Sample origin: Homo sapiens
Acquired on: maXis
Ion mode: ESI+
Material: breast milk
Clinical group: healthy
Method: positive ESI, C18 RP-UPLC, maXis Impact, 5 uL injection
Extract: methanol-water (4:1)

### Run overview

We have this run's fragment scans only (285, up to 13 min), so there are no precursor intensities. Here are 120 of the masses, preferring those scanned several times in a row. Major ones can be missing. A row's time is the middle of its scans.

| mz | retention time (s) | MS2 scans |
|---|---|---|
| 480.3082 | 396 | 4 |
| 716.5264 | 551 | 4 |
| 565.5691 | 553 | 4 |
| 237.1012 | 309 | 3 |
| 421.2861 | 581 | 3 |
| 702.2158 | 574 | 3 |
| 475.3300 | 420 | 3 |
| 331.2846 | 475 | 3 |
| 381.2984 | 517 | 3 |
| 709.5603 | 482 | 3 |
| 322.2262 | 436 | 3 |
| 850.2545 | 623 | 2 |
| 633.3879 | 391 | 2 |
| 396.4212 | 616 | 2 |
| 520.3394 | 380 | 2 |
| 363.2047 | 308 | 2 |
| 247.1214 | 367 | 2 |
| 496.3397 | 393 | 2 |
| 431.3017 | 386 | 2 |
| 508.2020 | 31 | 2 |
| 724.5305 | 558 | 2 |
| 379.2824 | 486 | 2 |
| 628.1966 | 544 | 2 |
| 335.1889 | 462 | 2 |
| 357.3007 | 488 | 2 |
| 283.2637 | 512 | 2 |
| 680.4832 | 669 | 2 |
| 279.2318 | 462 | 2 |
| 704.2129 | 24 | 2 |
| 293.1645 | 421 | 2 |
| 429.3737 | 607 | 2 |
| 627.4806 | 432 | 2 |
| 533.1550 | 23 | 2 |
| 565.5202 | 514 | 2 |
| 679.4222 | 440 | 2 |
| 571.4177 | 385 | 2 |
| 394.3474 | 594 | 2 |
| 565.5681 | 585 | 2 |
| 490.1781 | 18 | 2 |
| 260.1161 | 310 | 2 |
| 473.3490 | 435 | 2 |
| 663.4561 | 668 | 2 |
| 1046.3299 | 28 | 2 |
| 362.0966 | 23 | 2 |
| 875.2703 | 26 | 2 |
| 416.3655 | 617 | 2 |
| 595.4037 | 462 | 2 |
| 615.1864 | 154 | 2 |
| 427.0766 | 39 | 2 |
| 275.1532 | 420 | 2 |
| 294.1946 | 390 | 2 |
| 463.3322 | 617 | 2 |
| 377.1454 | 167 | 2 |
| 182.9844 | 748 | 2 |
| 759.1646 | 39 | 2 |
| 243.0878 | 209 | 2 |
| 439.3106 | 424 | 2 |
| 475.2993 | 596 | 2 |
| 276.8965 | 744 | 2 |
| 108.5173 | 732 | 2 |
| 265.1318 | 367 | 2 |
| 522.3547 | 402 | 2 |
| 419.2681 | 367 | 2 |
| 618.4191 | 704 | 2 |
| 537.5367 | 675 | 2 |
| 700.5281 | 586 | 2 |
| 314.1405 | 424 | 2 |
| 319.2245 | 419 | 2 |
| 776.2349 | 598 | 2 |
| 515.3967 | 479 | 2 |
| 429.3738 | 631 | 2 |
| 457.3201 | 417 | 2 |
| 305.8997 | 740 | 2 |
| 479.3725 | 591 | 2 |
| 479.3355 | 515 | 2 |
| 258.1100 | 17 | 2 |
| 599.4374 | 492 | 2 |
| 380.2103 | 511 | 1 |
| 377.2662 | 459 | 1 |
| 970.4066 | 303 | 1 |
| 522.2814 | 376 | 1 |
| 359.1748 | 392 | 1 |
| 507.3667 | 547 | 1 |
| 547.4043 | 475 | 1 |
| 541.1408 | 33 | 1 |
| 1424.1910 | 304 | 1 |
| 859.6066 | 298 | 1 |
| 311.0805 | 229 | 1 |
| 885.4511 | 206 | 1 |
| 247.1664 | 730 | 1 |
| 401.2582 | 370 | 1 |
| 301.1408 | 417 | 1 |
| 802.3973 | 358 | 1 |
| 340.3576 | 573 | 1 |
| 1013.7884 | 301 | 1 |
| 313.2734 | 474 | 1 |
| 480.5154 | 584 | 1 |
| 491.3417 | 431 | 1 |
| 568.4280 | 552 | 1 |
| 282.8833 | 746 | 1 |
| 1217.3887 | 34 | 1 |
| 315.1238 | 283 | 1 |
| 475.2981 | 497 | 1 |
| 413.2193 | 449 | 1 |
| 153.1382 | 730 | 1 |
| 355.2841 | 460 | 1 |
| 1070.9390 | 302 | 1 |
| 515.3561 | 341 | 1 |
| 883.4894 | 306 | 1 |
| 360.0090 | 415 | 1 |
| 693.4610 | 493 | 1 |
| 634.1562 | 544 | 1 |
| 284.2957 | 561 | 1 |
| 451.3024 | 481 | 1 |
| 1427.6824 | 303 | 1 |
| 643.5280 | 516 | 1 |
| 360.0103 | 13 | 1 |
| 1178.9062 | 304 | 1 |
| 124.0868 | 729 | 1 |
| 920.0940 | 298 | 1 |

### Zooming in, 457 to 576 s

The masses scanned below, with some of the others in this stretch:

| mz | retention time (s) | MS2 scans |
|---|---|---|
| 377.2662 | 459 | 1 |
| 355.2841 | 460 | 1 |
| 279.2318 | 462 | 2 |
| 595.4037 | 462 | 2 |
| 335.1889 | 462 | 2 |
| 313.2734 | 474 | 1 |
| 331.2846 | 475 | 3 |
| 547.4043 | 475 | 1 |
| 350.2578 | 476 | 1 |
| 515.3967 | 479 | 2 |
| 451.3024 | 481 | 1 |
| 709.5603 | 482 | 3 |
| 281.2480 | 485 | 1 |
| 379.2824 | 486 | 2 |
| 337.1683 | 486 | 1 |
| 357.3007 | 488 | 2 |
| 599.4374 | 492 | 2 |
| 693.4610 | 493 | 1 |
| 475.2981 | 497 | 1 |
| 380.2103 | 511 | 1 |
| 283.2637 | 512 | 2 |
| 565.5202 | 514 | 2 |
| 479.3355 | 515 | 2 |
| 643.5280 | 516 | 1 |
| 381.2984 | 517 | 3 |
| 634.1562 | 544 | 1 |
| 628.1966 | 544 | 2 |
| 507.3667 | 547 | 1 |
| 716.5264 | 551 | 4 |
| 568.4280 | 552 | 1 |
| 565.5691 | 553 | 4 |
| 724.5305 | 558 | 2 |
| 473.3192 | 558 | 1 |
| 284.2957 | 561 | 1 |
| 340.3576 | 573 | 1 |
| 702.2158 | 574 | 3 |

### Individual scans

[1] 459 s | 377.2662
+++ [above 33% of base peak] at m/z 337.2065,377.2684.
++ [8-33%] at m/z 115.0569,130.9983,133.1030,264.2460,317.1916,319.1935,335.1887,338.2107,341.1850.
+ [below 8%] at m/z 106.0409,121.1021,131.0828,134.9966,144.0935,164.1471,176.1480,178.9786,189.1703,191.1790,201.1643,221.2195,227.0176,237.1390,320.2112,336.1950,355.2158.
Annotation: Tentative composition C21H38NaO4+. Another ion of the same compound would help confirm this.

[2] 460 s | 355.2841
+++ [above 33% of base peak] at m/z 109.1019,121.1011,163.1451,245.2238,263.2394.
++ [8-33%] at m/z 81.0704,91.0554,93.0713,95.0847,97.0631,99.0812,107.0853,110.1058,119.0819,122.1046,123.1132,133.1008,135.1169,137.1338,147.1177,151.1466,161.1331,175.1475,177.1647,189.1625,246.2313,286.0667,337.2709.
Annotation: Composition C21H39O4+; not identified further. This scan alone may not settle the call.

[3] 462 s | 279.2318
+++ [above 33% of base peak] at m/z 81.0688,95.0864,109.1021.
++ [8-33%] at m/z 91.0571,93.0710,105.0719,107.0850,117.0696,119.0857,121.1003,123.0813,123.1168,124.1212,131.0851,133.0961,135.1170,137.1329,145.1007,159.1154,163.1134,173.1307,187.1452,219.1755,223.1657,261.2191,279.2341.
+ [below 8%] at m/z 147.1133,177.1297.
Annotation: Composition C18H31O2+; not identified further. This scan alone may not settle the call.
Assigned peaks:
- 279.2341 C18H31O2+ (precursor)
- 219.1755 C15H23O+ loss of C3H8O
- 145.1007 C11H13+
- 137.1329 C10H17+
- 135.1170 C10H15+
- 131.0851 C10H11+
- 123.1168 C9H15+
- 123.0813 C8H11O+
- 121.1003 C9H13+
- 119.0857 C9H11+
- 117.0696 C9H9+
- 109.1021 C8H13+
- 107.0850 C8H11+
- 95.0864 C7H11+

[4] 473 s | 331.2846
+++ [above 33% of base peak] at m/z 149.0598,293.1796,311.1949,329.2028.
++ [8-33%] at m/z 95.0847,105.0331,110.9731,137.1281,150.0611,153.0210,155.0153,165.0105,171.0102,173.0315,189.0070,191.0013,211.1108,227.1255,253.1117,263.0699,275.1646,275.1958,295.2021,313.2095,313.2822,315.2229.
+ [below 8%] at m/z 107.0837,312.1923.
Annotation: Composition C19H39O4+; not identified further. This scan alone may not settle the call. Much of the strong signal is not assigned to this ion.

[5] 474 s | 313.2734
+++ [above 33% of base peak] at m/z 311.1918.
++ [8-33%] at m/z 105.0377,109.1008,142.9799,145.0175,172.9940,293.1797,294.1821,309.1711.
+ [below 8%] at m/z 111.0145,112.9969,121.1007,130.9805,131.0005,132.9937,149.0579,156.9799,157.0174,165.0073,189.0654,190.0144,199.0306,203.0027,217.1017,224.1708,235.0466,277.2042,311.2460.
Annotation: Tentative composition C19H37O3+. Much of the strong signal is not assigned to this ion.

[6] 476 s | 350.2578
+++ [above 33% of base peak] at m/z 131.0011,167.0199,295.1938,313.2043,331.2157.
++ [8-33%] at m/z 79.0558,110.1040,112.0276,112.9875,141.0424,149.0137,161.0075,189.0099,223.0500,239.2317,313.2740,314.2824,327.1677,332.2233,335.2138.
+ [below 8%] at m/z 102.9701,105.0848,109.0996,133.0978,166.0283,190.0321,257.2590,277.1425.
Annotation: Neutral losses: HCl to 314.2824.

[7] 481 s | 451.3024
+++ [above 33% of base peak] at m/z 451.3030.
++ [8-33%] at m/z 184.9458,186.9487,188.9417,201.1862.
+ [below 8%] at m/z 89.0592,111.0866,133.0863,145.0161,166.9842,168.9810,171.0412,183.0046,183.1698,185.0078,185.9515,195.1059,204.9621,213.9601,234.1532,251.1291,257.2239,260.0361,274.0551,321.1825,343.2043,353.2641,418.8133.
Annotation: By mass alone: 133.0863 C6H13O3+, 89.0592 C4H9O2+.

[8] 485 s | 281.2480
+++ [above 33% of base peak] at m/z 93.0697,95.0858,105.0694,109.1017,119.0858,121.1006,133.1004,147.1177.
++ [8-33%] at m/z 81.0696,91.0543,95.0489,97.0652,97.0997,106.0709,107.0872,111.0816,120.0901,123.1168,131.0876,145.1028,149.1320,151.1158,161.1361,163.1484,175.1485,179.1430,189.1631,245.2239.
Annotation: Composition C18H33O2+; not identified further. This scan alone may not settle the call.
Assigned peaks:
- 179.1430 C12H19O+
- 163.1484 C12H19+
- 149.1320 C11H17+
- 147.1177 C11H15+
- 133.1004 C10H13+
- 123.1168 C9H15+
- 121.1006 C9H13+
- 119.0858 C9H11+
- 109.1017 C8H13+
- 105.0694 C8H9+
- 97.0652 C6H9O+
- 95.0858 C7H11+
- 95.0489 C6H7O+
- 93.0697 C7H9+
- 91.0543 C7H7+
- 81.0696 C6H9+

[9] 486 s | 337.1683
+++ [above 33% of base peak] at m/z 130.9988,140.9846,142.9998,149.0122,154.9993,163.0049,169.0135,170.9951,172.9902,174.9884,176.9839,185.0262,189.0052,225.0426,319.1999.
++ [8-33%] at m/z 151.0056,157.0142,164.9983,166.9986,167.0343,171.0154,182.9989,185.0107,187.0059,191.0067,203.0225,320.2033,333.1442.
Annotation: Reads as metal adduct ion.

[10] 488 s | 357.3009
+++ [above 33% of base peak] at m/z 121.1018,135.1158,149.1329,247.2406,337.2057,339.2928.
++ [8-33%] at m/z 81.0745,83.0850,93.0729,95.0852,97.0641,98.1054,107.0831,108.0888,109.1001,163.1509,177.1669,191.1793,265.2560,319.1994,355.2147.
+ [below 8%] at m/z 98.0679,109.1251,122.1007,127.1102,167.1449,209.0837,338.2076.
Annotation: C21H41O4+; most likely C21H40O4 as [M+H]+. No structure assigned.

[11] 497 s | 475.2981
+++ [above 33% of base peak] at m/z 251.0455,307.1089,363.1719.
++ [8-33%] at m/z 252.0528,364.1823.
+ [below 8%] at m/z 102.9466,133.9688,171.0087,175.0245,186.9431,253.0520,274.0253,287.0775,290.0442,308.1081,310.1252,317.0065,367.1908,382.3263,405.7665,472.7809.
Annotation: Tentatively bis(2,4-ditert-butylphenyl) hydrogen phosphate, CC(C)(C)c1ccc(OP(=O)(O)Oc2ccc(C(C)(C)C)cc2C(C)(C)C)c(C(C)(C)C)c1 (C28H43O4P, [M+H]+). Likely class: Organic phosphoric acids and derivatives. This scan alone may not settle the call.
Assigned peaks:
- 363.1719 C20H28O4P+
- 307.1089 C16H20O4P+
- 251.0455 C12H12O4P+
Candidates for C28H43O4P [M+H]+, with the chance of each:
- bis(2,4-ditert-butylphenyl) hydrogen phosphate, CC(C)(C)c1ccc(OP(=O)(O)Oc2ccc(C(C)(C)C)cc2C(C)(C)C)c(C(C)(C)C)c1: 0.52
- not listed: 0.48

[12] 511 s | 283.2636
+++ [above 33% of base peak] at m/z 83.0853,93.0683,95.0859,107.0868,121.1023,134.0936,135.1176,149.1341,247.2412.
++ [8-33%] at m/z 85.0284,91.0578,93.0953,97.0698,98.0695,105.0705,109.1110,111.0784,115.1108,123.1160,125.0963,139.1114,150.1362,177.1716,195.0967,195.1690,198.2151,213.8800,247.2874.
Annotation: Tentative composition C18H35O2+. Much of the strong signal is not assigned to this ion.

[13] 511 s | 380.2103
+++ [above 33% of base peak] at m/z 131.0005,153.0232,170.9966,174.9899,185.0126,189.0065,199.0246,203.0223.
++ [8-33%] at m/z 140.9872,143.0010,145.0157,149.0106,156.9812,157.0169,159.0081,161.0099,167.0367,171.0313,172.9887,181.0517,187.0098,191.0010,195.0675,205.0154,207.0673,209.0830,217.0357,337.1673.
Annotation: Reads as metal adduct ion.

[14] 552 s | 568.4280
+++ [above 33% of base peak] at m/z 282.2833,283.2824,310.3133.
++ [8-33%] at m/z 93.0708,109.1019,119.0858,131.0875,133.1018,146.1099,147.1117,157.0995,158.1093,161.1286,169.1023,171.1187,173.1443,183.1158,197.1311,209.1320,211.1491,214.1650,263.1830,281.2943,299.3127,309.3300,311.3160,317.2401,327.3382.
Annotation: By mass alone: 161.1286 C7H17N2O2+, 133.1018 C10H13+, 119.0858 C9H11+, 109.1019 C8H13+.

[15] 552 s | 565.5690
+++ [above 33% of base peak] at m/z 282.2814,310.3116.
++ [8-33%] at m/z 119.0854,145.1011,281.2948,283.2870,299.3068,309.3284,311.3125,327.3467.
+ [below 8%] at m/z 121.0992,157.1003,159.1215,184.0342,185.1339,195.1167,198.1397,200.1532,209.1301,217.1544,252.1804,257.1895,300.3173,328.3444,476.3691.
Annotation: Composition C36H73N2O2+; not identified further. This scan alone may not settle the call.

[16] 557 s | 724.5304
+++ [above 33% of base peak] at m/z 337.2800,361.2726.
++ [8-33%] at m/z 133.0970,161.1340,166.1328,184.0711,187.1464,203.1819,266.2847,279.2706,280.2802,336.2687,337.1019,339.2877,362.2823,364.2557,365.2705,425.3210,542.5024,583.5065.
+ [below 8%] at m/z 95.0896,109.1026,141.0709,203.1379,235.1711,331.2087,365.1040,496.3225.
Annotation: Tentative composition C41H75NO7P+. Likely class: Glycerophospholipids.
Assigned peaks:
- 583.5065 C39H67O3+
- 361.2726 C23H37O3+
- 339.2877 C21H39O3+
- 336.2687 C24H34N+
- 266.2847 C18H36N+

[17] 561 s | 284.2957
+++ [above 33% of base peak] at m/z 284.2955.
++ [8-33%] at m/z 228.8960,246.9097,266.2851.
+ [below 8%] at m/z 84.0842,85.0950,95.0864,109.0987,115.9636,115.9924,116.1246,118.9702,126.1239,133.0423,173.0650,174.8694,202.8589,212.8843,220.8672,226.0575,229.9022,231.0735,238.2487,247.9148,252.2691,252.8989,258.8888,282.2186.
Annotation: Tentative composition C18H38NO+.

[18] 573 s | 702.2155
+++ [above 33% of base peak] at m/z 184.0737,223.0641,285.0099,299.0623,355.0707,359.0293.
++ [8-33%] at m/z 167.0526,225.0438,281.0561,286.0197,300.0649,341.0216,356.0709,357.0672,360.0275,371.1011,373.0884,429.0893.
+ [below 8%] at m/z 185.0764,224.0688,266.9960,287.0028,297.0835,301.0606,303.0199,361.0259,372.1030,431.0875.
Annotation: Reads as siloxane background ion.

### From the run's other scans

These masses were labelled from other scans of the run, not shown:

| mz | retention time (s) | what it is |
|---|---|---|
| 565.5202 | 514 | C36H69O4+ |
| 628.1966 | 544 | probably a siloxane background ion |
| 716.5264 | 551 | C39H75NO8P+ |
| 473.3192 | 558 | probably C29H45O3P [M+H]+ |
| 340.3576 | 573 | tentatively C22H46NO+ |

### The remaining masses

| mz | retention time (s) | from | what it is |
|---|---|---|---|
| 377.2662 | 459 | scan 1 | tentatively C21H38NaO4+ |
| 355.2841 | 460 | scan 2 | probably C21H39O4+ |
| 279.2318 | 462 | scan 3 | probably C18H31O2+ |
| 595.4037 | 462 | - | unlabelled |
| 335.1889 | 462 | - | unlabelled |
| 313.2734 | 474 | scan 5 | tentatively C19H37O3+ (the spectrum may be mixed) |
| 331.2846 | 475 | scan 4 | probably C19H39O4+ (the spectrum may be mixed) |
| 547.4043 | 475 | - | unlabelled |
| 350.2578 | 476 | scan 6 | unlabelled |
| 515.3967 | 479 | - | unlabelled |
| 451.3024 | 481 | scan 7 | unlabelled |
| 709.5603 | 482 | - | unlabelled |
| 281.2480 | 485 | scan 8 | probably C18H33O2+ |
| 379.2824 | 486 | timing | probably [M+Na]+ of the molecule that gives 357.3007 (C21H40O4) |
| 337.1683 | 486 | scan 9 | probably a metal adduct ion |
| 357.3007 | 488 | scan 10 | probably C21H40O4 [M+H]+ |
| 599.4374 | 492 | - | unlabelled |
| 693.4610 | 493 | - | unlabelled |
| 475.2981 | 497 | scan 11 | tentatively bis(2,4-ditert-butylphenyl) hydrogen phosphate, C28H43O4P [M+H]+, usually a lab contaminant |
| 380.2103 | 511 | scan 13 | probably a metal adduct ion |
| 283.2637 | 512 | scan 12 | tentatively C18H35O2+ (the spectrum may be mixed) |
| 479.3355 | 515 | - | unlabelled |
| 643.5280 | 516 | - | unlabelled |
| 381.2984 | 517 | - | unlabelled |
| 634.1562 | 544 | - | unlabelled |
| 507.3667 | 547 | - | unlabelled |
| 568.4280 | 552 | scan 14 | unlabelled |
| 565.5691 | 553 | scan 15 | probably C36H73N2O2+ |
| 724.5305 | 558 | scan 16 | tentatively C41H75NO7P+ |
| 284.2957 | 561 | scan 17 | tentatively C18H38NO+ |
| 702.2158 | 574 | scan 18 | probably a siloxane background ion |

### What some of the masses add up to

- At 488 s, 2 masses probably come from one molecule, C21H40O4: 357.3007 [M+H]+ and 379.2824 [M+Na]+.